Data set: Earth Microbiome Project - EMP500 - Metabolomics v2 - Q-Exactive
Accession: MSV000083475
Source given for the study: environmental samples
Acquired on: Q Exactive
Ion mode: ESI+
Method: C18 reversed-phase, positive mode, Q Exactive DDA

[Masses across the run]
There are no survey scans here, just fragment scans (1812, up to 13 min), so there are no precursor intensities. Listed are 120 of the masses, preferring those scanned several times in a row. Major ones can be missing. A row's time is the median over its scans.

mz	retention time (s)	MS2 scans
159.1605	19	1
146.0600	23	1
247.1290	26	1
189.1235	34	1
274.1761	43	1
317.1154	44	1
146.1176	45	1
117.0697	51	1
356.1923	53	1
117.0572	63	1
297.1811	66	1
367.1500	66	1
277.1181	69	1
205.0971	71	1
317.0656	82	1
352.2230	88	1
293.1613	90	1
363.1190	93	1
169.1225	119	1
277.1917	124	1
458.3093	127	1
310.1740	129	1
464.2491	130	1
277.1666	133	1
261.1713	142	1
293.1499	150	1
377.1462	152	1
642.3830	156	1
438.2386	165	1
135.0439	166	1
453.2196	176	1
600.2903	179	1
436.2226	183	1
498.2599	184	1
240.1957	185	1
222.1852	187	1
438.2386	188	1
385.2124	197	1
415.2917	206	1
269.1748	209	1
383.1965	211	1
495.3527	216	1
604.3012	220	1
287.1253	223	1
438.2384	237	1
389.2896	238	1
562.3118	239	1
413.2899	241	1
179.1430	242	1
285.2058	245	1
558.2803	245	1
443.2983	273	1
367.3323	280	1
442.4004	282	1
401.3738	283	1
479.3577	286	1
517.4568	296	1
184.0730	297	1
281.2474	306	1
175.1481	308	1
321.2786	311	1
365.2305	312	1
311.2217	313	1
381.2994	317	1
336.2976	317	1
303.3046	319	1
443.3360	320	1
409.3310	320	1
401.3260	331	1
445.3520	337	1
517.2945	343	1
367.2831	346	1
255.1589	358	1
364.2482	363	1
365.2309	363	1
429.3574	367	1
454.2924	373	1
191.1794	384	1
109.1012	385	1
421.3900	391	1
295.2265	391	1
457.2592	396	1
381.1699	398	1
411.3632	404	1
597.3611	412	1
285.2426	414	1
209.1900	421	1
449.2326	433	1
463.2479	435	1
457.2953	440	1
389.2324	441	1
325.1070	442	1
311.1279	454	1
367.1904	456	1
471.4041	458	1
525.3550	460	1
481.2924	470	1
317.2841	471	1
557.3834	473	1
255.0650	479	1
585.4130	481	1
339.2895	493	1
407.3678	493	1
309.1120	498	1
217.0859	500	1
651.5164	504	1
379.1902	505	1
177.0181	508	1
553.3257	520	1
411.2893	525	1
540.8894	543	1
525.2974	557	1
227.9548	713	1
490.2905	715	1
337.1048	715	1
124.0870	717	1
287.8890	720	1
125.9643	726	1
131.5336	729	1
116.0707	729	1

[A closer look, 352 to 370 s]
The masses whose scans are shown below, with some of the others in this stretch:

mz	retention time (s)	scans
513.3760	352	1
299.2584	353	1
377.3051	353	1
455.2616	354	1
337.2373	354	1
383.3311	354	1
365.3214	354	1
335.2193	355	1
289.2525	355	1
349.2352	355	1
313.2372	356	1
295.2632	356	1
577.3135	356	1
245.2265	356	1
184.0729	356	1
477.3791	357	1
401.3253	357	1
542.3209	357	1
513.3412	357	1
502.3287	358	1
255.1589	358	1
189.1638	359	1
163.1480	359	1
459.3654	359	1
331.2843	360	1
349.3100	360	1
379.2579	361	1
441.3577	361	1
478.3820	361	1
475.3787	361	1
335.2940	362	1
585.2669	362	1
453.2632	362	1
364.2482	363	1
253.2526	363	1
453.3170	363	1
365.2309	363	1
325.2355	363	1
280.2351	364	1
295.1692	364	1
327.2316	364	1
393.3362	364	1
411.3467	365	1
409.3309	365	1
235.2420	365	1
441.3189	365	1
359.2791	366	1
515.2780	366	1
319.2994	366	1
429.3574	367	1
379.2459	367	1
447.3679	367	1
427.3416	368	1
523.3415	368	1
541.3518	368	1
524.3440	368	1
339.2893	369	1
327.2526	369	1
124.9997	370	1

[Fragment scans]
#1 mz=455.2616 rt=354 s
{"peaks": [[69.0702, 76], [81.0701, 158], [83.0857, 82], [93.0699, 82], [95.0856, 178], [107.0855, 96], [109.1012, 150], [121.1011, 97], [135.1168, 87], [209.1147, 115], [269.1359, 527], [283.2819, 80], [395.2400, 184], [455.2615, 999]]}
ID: Neutral losses: C2H4O2 to 395.2400. Fragments with one fitting formula: 109.1012 C8H13+, 107.0855 C8H11+, 95.0856 C7H11+, 93.0699 C7H9+, 83.0857 C6H11+, 81.0701 C6H9+, 69.0702 C5H9+. Formula candidates: C22H40NaO8+, score 0.10. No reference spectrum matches.

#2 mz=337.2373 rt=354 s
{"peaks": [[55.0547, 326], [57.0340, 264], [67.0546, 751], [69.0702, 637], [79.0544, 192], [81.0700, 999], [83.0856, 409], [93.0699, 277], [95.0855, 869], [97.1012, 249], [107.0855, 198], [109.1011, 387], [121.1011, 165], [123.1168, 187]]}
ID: Ion formula C20H33O4+; adduct and structure open. This scan alone may not settle the call. Confidence 0.98.
Fragment ions:
  55.0547 C4H7+
  57.0340 C3H5O+
  67.0546 C5H7+
  69.0702 C5H9+
  79.0544 C6H7+
  81.0700 C6H9+
  83.0856 C6H11+
  93.0699 C7H9+
  95.0855 C7H11+
  97.1012 C7H13+
  107.0855 C8H11+
  109.1011 C8H13+

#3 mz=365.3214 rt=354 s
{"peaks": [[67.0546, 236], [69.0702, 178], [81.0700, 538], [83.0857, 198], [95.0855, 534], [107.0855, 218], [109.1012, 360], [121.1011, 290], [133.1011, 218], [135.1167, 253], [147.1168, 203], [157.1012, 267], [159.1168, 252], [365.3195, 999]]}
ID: Tentative composition C27H41+. Another ion of the same compound would help confirm this. Confidence 0.81.
Fragment ions:
  67.0546 C5H7+
  69.0702 C5H9+
  81.0700 C6H9+
  83.0857 C6H11+
  95.0855 C7H11+
  107.0855 C8H11+
  109.1012 C8H13+
  147.1168 C11H15+
  157.1012 C12H13+
  159.1168 C12H15+
  365.3195 C27H41+ (precursor)

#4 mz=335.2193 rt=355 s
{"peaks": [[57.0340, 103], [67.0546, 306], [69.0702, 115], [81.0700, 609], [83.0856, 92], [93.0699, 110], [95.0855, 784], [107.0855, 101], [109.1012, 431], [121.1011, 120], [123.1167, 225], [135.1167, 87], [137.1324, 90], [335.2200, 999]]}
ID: C18H32NaO4+; most likely C18H32O4 as [M+Na]+. No structure assigned. Confidence 0.74.
Fragment ions:
  57.0340 C3H5O+
  67.0546 C5H7+
  69.0702 C5H9+
  81.0700 C6H9+
  83.0856 C6H11+
  93.0699 C7H9+
  95.0855 C7H11+
  107.0855 C8H11+
  109.1012 C8H13+
  137.1324 C10H17+
  335.2200 C18H32NaO4+ (precursor)

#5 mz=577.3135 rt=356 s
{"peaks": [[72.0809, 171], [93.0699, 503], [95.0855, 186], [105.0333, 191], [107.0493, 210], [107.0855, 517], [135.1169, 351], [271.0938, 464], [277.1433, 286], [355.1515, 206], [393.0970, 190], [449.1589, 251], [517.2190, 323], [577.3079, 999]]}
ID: Fragments with one fitting formula: 107.0855 C8H11+, 107.0493 C7H7O+, 95.0855 C7H11+, 93.0699 C7H9+, 72.0809 C4H10N+. No formula scored well. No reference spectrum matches.

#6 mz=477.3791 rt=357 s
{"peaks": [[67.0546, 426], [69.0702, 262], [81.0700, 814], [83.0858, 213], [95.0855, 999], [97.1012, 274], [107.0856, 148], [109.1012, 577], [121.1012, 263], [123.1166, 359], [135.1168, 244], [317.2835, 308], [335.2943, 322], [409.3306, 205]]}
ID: C26H53O7+; most likely C26H52O7 as [M+H]+. No structure assigned. Confidence 0.86.
Fragment ions:
  67.0546 C5H7+
  69.0702 C5H9+
  81.0700 C6H9+
  83.0858 C6H11+
  95.0855 C7H11+
  97.1012 C7H13+
  107.0856 C8H11+
  109.1012 C8H13+
  409.3306 C25H45O4+
Candidates for C26H52O7 [M+H]+, with the chance of each:
  cyclohexacosane-1,1,2,2,3,3,4-heptol, OC1CCCCCCCCCCCCCCCCCCCCCCC(O)(O)C(O)(O)C1(O)O, p=0.08
  CCCCCCCCCC(O)C(O)CCC(O)C(O)CCCCCCCCCC(O)C(=O)O (in silico), p=0.05
  something else, p=0.87

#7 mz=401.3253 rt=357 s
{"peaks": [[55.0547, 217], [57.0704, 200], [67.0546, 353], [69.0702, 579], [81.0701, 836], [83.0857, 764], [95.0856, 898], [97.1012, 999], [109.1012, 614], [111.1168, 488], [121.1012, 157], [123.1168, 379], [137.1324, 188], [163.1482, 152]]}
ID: C23H45O5+; most likely C23H44O5 as [M+H]+. No structure assigned. Confidence 0.94.
Fragment ions:
  55.0547 C4H7+
  57.0704 C4H9+
  67.0546 C5H7+
  69.0702 C5H9+
  81.0701 C6H9+
  83.0857 C6H11+
  95.0856 C7H11+
  97.1012 C7H13+
  109.1012 C8H13+
  111.1168 C8H15+
  137.1324 C10H17+
  163.1482 C12H19+

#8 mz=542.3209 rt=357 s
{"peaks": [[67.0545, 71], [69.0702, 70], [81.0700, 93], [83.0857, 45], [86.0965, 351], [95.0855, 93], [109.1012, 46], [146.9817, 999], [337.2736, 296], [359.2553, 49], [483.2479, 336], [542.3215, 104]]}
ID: Probably LPC 18:2, C26H50NO7P, as [M+Na]+. Confidence 0.85.
Fragment ions:
  67.0545 C5H7+
  69.0702 C5H9+
  81.0700 C6H9+
  83.0857 C6H11+
  86.0965 C5H12N+
  95.0855 C7H11+
  109.1012 C8H13+
  146.9817 C2H5NaO4P+
  337.2736 C21H37O3+
  359.2553 C21H36NaO3+
  483.2479 C23H41NaO7P+
  542.3215 C26H50NNaO7P+ (precursor)

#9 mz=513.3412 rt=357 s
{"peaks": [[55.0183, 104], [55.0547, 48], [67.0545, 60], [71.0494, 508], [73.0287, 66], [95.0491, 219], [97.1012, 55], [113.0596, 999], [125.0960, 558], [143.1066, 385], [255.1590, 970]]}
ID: Ion formula C28H49O8+; adduct and structure open. Confidence 0.97.
Fragment ions:
  55.0183 C3H3O+
  55.0547 C4H7+
  67.0545 C5H7+
  71.0494 C4H7O+
  73.0287 C3H5O2+
  95.0491 C6H7O+
  97.1012 C7H13+
  113.0596 C6H9O2+
  125.0960 C8H13O+
  143.1066 C8H15O2+
  255.1590 C14H23O4+

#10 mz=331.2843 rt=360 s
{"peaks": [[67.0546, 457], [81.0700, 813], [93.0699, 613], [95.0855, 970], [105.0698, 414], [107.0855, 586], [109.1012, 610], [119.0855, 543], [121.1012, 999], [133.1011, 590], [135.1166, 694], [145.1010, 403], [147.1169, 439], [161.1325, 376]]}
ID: C19H39O4+; most likely C19H38O4 as [M+H]+. No structure assigned. Confidence 0.82.
Fragment ions:
  67.0546 C5H7+
  81.0700 C6H9+
  93.0699 C7H9+
  95.0855 C7H11+
  105.0698 C8H9+
  107.0855 C8H11+
  109.1012 C8H13+
  119.0855 C9H11+
  145.1010 C11H13+
  147.1169 C11H15+
  161.1325 C12H17+

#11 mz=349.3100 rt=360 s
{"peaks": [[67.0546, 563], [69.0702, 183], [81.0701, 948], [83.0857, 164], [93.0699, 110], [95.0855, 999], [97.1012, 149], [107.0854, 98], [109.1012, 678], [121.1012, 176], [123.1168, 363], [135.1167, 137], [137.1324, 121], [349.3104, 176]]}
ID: Ion formula C23H41O2+; adduct and structure open. Confidence 1.00.
Fragment ions:
  67.0546 C5H7+
  69.0702 C5H9+
  81.0701 C6H9+
  83.0857 C6H11+
  93.0699 C7H9+
  95.0855 C7H11+
  97.1012 C7H13+
  107.0854 C8H11+
  109.1012 C8H13+
  137.1324 C10H17+
  349.3104 C23H41O2+ (precursor)

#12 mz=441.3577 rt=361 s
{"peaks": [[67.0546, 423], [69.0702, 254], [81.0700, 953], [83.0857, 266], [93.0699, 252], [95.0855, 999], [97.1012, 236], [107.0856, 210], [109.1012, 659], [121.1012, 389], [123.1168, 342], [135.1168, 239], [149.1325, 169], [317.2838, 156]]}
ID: Comes out with scan 6, and together they fit one molecule, C26H52O7, as [M+H]+ there and [M+H-2H2O]+ here. That would make the ion C26H49O5+.
Fragment ions:
  67.0546 C5H7+
  69.0702 C5H9+
  81.0700 C6H9+
  83.0857 C6H11+
  93.0699 C7H9+
  95.0855 C7H11+
  97.1012 C7H13+
  107.0856 C8H11+
  109.1012 C8H13+
  149.1325 C11H17+

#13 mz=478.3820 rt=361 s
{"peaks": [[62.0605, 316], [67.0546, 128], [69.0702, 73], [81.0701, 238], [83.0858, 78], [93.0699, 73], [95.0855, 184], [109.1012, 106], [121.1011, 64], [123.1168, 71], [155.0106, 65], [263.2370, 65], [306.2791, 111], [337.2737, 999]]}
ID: Tentative composition C26H53O7+. What was isolated is the M+1 isotope of that ion.

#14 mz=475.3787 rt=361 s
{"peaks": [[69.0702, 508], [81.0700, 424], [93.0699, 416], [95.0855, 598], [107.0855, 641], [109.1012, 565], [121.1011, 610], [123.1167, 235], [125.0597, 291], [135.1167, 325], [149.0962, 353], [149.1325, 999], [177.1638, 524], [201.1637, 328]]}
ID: Level 3: related to the [M+H]+ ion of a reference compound, CC(C(O)C=CC(C)(C)O)C1CCC2(C)C3C(=O)C=C4C(CCC(O)C4(C)C)C3(C)CCC12C, with +H2 (+2.0157 Da). 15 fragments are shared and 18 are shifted. Likely C30H50O4, observed as [M+H]+. Suggests two more hydrogens (a reduced form). The formula is firmer than the structure.
Fragment ions:
  69.0702 C5H9+
  81.0700 C6H9+
  93.0699 C7H9+
  95.0855 C7H11+
  107.0855 C8H11+
  109.1012 C8H13+
  149.0962 C10H13O+
  149.1325 C11H17+
  177.1638 C13H21+
  201.1637 C15H21+

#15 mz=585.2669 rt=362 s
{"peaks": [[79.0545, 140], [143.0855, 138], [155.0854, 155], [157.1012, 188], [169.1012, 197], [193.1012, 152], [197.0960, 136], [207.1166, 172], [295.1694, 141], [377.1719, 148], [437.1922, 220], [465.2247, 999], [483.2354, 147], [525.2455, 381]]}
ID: [M+Na]+ of C30H42O10; a weak lead is C=CC(C)=CCC1(C)C(C)C(OC(=O)CCC)C(O)C23C(=CC(OC(C)=O)CC12)C(OC(C)=O)OC3OC(C)=O or something close to it. Confidence 0.51.
Fragment ions:
  79.0545 C6H7+
  143.0855 C11H11+
  155.0854 C12H11+
  157.1012 C12H13+
  169.1012 C13H13+
  193.1012 C15H13+
  197.0960 C14H13O+
  207.1166 C16H15+
  295.1694 C20H23O2+
  377.1719 C22H26NaO4+
  437.1922 C24H30NaO6+
  465.2247 C26H34NaO6+
  483.2354 C26H36NaO7+
  525.2455 C28H38NaO8+

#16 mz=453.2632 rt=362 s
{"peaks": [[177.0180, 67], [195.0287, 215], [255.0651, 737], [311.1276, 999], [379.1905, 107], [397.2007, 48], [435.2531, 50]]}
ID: Ion formula C28H37O5+; adduct and structure open. Confidence 0.91.
Fragment ions:
  177.0180 C9H5O4+
  195.0287 C9H7O5+
  255.0651 C15H11O4+
  311.1276 C19H19O4+
  379.1905 C24H27O4+
  397.2007 C24H29O5+
  435.2531 C28H35O4+

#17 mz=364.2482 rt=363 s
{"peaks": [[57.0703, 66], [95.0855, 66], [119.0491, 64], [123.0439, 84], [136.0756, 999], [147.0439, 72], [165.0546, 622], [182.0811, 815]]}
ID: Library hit: N-Dodecanoyl-L-Tyrosine; C21H33NO4; [M+H]+; CCCCCCCCCCCC(=O)NC(Cc1ccc(O)cc1)C(=O)O. Chain isomers are possible.
Fragment ions:
  57.0703 C4H9+
  95.0855 C7H11+
  119.0491 C8H7O+
  123.0439 C7H7O2+
  136.0756 C8H10NO+
  147.0439 C9H7O2+
  165.0546 C9H9O3+
  182.0811 C9H12NO3+

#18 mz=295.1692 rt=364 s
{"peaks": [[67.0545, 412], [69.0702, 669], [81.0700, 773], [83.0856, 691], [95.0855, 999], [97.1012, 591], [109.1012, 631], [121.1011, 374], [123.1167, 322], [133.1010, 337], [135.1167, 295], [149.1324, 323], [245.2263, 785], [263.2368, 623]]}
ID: Ion formula C20H23O2+; adduct and structure open. Another ion of the same compound would help confirm this. Confidence 0.94.
Fragment ions:
  67.0545 C5H7+
  69.0702 C5H9+
  81.0700 C6H9+
  83.0856 C6H11+
  95.0855 C7H11+
  97.1012 C7H13+
  109.1012 C8H13+
  149.1324 C11H17+

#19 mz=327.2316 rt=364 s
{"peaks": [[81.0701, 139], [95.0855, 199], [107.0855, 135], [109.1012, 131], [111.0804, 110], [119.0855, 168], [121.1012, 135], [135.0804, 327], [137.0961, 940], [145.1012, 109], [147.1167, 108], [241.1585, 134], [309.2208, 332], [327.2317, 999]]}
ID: Ion formula C22H31O2+; adduct and structure open. Confidence 1.00.
Fragment ions:
  81.0701 C6H9+
  95.0855 C7H11+
  107.0855 C8H11+
  109.1012 C8H13+
  111.0804 C7H11O+
  119.0855 C9H11+
  135.0804 C9H11O+
  137.0961 C9H13O+
  145.1012 C11H13+
  147.1167 C11H15+
  241.1585 C17H21O+
  309.2208 C22H29O+
  327.2317 C22H31O2+ (precursor)

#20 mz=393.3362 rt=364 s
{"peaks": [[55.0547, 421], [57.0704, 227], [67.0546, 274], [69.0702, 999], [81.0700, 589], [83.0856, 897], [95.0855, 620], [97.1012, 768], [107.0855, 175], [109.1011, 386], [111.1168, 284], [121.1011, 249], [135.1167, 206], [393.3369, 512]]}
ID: Ion formula C25H45O3+; adduct and structure open. Confidence 1.00. Class: Glycerolipids.
Fragment ions:
  55.0547 C4H7+
  57.0704 C4H9+
  67.0546 C5H7+
  69.0702 C5H9+
  81.0700 C6H9+
  83.0856 C6H11+
  95.0855 C7H11+
  97.1012 C7H13+
  107.0855 C8H11+
  109.1011 C8H13+
  111.1168 C8H15+
  393.3369 C25H45O3+ (precursor)

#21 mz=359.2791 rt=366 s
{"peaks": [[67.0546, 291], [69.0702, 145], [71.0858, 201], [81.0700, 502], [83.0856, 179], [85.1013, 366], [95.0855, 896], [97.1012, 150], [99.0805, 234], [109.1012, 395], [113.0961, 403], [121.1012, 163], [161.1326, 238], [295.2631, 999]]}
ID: C20H39O5+; most likely C20H38O5 as [M+H]+. No structure assigned. Confidence 0.96.
Fragment ions:
  67.0546 C5H7+
  69.0702 C5H9+
  71.0858 C5H11+
  81.0700 C6H9+
  83.0856 C6H11+
  85.1013 C6H13+
  95.0855 C7H11+
  97.1012 C7H13+
  99.0805 C6H11O+
  109.1012 C8H13+
  113.0961 C7H13O+
  161.1326 C12H17+
  295.2631 C19H35O2+

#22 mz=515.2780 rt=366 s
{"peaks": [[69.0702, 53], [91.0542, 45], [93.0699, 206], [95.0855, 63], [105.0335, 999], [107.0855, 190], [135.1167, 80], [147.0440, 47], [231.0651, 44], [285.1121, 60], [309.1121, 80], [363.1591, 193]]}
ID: Ion formula C33H39O5+; adduct and structure open. Confidence 0.91.
Fragment ions:
  69.0702 C5H9+
  91.0542 C7H7+
  93.0699 C7H9+
  95.0855 C7H11+
  105.0335 C7H5O+
  107.0855 C8H11+
  147.0440 C9H7O2+
  231.0651 C13H11O4+
  285.1121 C17H17O4+
  309.1121 C19H17O4+
  363.1591 C23H23O4+

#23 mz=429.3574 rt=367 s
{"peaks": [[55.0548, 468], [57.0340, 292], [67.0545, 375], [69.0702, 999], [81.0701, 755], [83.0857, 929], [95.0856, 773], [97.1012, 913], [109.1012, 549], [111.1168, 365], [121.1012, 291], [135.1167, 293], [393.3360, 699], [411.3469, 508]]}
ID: A weak lead: MG 22:1;O, C25H48O5, [M+H]+. Confidence 0.60.
Fragment ions:
  55.0548 C4H7+
  57.0340 C3H5O+
  67.0545 C5H7+
  69.0702 C5H9+
  81.0701 C6H9+
  83.0857 C6H11+
  95.0856 C7H11+
  97.1012 C7H13+
  109.1012 C8H13+
  111.1168 C8H15+
  393.3360 C25H45O3+
  411.3469 C25H47O4+

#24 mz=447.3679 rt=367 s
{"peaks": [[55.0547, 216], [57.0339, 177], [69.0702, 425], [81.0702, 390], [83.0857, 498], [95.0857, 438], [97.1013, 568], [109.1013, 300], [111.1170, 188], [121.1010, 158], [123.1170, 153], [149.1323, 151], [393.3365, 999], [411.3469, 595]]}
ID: A weak lead: MG 22:0;O2, C25H50O6, [M+H]+. Confidence 0.60.
Fragment ions:
  55.0547 C4H7+
  57.0339 C3H5O+
  69.0702 C5H9+
  81.0702 C6H9+
  83.0857 C6H11+
  95.0857 C7H11+
  97.1013 C7H13+
  109.1013 C8H13+
  111.1170 C8H15+
  149.1323 C11H17+
  393.3365 C25H45O3+
  411.3469 C25H47O4+

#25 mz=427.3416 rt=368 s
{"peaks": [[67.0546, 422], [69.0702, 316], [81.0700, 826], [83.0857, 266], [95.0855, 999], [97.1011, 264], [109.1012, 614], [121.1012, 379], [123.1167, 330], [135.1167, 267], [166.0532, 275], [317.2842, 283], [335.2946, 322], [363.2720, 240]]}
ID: Tentative composition C25H47O5+. Confidence 0.69.
Fragment ions:
  67.0546 C5H7+
  69.0702 C5H9+
  81.0700 C6H9+
  83.0857 C6H11+
  95.0855 C7H11+
  97.1011 C7H13+
  109.1012 C8H13+
  317.2842 C22H37O+
  335.2946 C22H39O2+

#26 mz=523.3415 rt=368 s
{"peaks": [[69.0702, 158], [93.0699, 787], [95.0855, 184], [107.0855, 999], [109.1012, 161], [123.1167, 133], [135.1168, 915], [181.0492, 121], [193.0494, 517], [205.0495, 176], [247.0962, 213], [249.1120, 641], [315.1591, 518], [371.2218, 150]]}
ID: Precursor ion composition C33H47O5+; no structure assigned.
Fragment ions:
  69.0702 C5H9+
  93.0699 C7H9+
  95.0855 C7H11+
  107.0855 C8H11+
  109.1012 C8H13+
  181.0492 C9H9O4+
  193.0494 C10H9O4+
  205.0495 C11H9O4+
  247.0962 C14H15O4+
  249.1120 C14H17O4+
  315.1591 C19H23O4+
  371.2218 C23H31O4+

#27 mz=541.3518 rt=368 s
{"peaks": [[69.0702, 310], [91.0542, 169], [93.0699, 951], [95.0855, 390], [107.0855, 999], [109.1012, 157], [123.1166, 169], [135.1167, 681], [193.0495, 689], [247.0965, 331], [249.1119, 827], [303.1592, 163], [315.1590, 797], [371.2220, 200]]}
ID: Tentative composition C33H49O6+. Confidence 0.70.
Fragment ions:
  69.0702 C5H9+
  91.0542 C7H7+
  93.0699 C7H9+
  95.0855 C7H11+
  107.0855 C8H11+
  109.1012 C8H13+
  193.0495 C10H9O4+
  247.0965 C14H15O4+
  249.1119 C14H17O4+
  303.1592 C18H23O4+
  315.1590 C19H23O4+
  371.2220 C23H31O4+

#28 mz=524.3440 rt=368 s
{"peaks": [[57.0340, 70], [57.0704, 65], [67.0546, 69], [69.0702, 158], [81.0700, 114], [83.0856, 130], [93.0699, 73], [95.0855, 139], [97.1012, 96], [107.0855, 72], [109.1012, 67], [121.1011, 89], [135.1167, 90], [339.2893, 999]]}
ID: Fragments with one fitting formula: 109.1012 C8H13+, 107.0855 C8H11+, 97.1012 C7H13+, 95.0855 C7H11+, 93.0699 C7H9+, 83.0856 C6H11+, 81.0700 C6H9+, 69.0702 C5H9+, 67.0546 C5H7+, 57.0704 C4H9+, 57.0340 C3H5O+. Formula candidates: C25H50NO10+, score 0.38. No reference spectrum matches.

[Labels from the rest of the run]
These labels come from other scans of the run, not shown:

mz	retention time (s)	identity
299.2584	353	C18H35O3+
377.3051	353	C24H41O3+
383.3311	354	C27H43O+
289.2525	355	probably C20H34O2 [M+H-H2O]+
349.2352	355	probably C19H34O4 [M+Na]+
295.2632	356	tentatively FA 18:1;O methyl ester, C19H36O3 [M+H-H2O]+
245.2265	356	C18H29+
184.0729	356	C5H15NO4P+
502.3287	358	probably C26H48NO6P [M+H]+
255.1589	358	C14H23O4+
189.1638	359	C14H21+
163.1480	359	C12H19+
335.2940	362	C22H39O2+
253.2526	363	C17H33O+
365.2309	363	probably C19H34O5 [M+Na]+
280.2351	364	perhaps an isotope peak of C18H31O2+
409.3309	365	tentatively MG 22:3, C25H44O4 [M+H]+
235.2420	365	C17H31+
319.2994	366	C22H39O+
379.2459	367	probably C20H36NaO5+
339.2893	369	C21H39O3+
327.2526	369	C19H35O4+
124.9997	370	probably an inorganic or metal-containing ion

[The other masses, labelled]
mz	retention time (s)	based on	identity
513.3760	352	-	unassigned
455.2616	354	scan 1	unassigned
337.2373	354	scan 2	probably C20H33O4+
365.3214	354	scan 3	tentatively C27H41+
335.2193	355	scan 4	probably C18H32O4 [M+Na]+
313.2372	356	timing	probably [M+H]+ of the molecule that gives 335.2193 (C18H32O4)
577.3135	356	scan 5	unassigned
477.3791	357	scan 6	probably C26H52O7 [M+H]+
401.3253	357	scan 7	probably C23H44O5 [M+H]+
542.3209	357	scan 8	likely LPC 18:2, C26H50NO7P [M+Na]+
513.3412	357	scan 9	C28H49O8+
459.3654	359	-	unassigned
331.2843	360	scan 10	probably C19H38O4 [M+H]+
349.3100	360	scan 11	C23H41O2+
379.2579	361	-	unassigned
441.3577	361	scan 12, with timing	probably [M+H-2H2O]+ of the molecule that gives 477.3791 (C26H52O7)
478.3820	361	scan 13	perhaps an isotope peak of C26H53O7+
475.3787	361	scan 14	probably C30H50O4 [M+H]+
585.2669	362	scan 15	tentatively C=CC(C)=CCC1(C)C(C)C(OC(=O)CCC)C(O)C23C(=CC(OC(C)=O)CC12)C(OC(C)=O)OC3OC(C)=O or an isomer, C30H42O10 [M+Na]+
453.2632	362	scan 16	C28H37O5+
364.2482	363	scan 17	putatively N-Dodecanoyl-L-Tyrosine or an isomer, C21H33NO4 [M+H]+
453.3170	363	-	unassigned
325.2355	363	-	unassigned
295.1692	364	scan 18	probably C20H23O2+
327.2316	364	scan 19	C22H31O2+
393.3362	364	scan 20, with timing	probably [M+H-2H2O]+ of the molecule that gives 429.3574 (tentatively MG 22:1;O)
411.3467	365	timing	probably [M+H-H2O]+ of the molecule that gives 429.3574 (tentatively MG 22:1;O)
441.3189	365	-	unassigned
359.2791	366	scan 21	probably C20H38O5 [M+H]+
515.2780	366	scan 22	C33H39O5+
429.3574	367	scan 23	tentatively MG 22:1;O, C25H48O5 [M+H]+
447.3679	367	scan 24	tentatively MG 22:0;O2, C25H50O6 [M+H]+
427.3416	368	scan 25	tentatively C25H47O5+
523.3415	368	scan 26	C33H47O5+
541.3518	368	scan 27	tentatively C33H49O6+
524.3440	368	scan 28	unassigned

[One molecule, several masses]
- At 355 s, 2 masses probably come from one molecule, C18H32O4: 335.2193 [M+Na]+ and 313.2372 [M+H]+.
- At 357 s, 2 masses probably come from one molecule, C26H52O7: 477.3791 [M+H]+ and 441.3577 [M+H-2H2O]+.
- At 367 s, 3 masses probably come from one molecule, tentatively MG 22:1;O (C25H48O5): 429.3574 [M+H]+, 411.3467 [M+H-H2O]+ and 393.3362 [M+H-2H2O]+.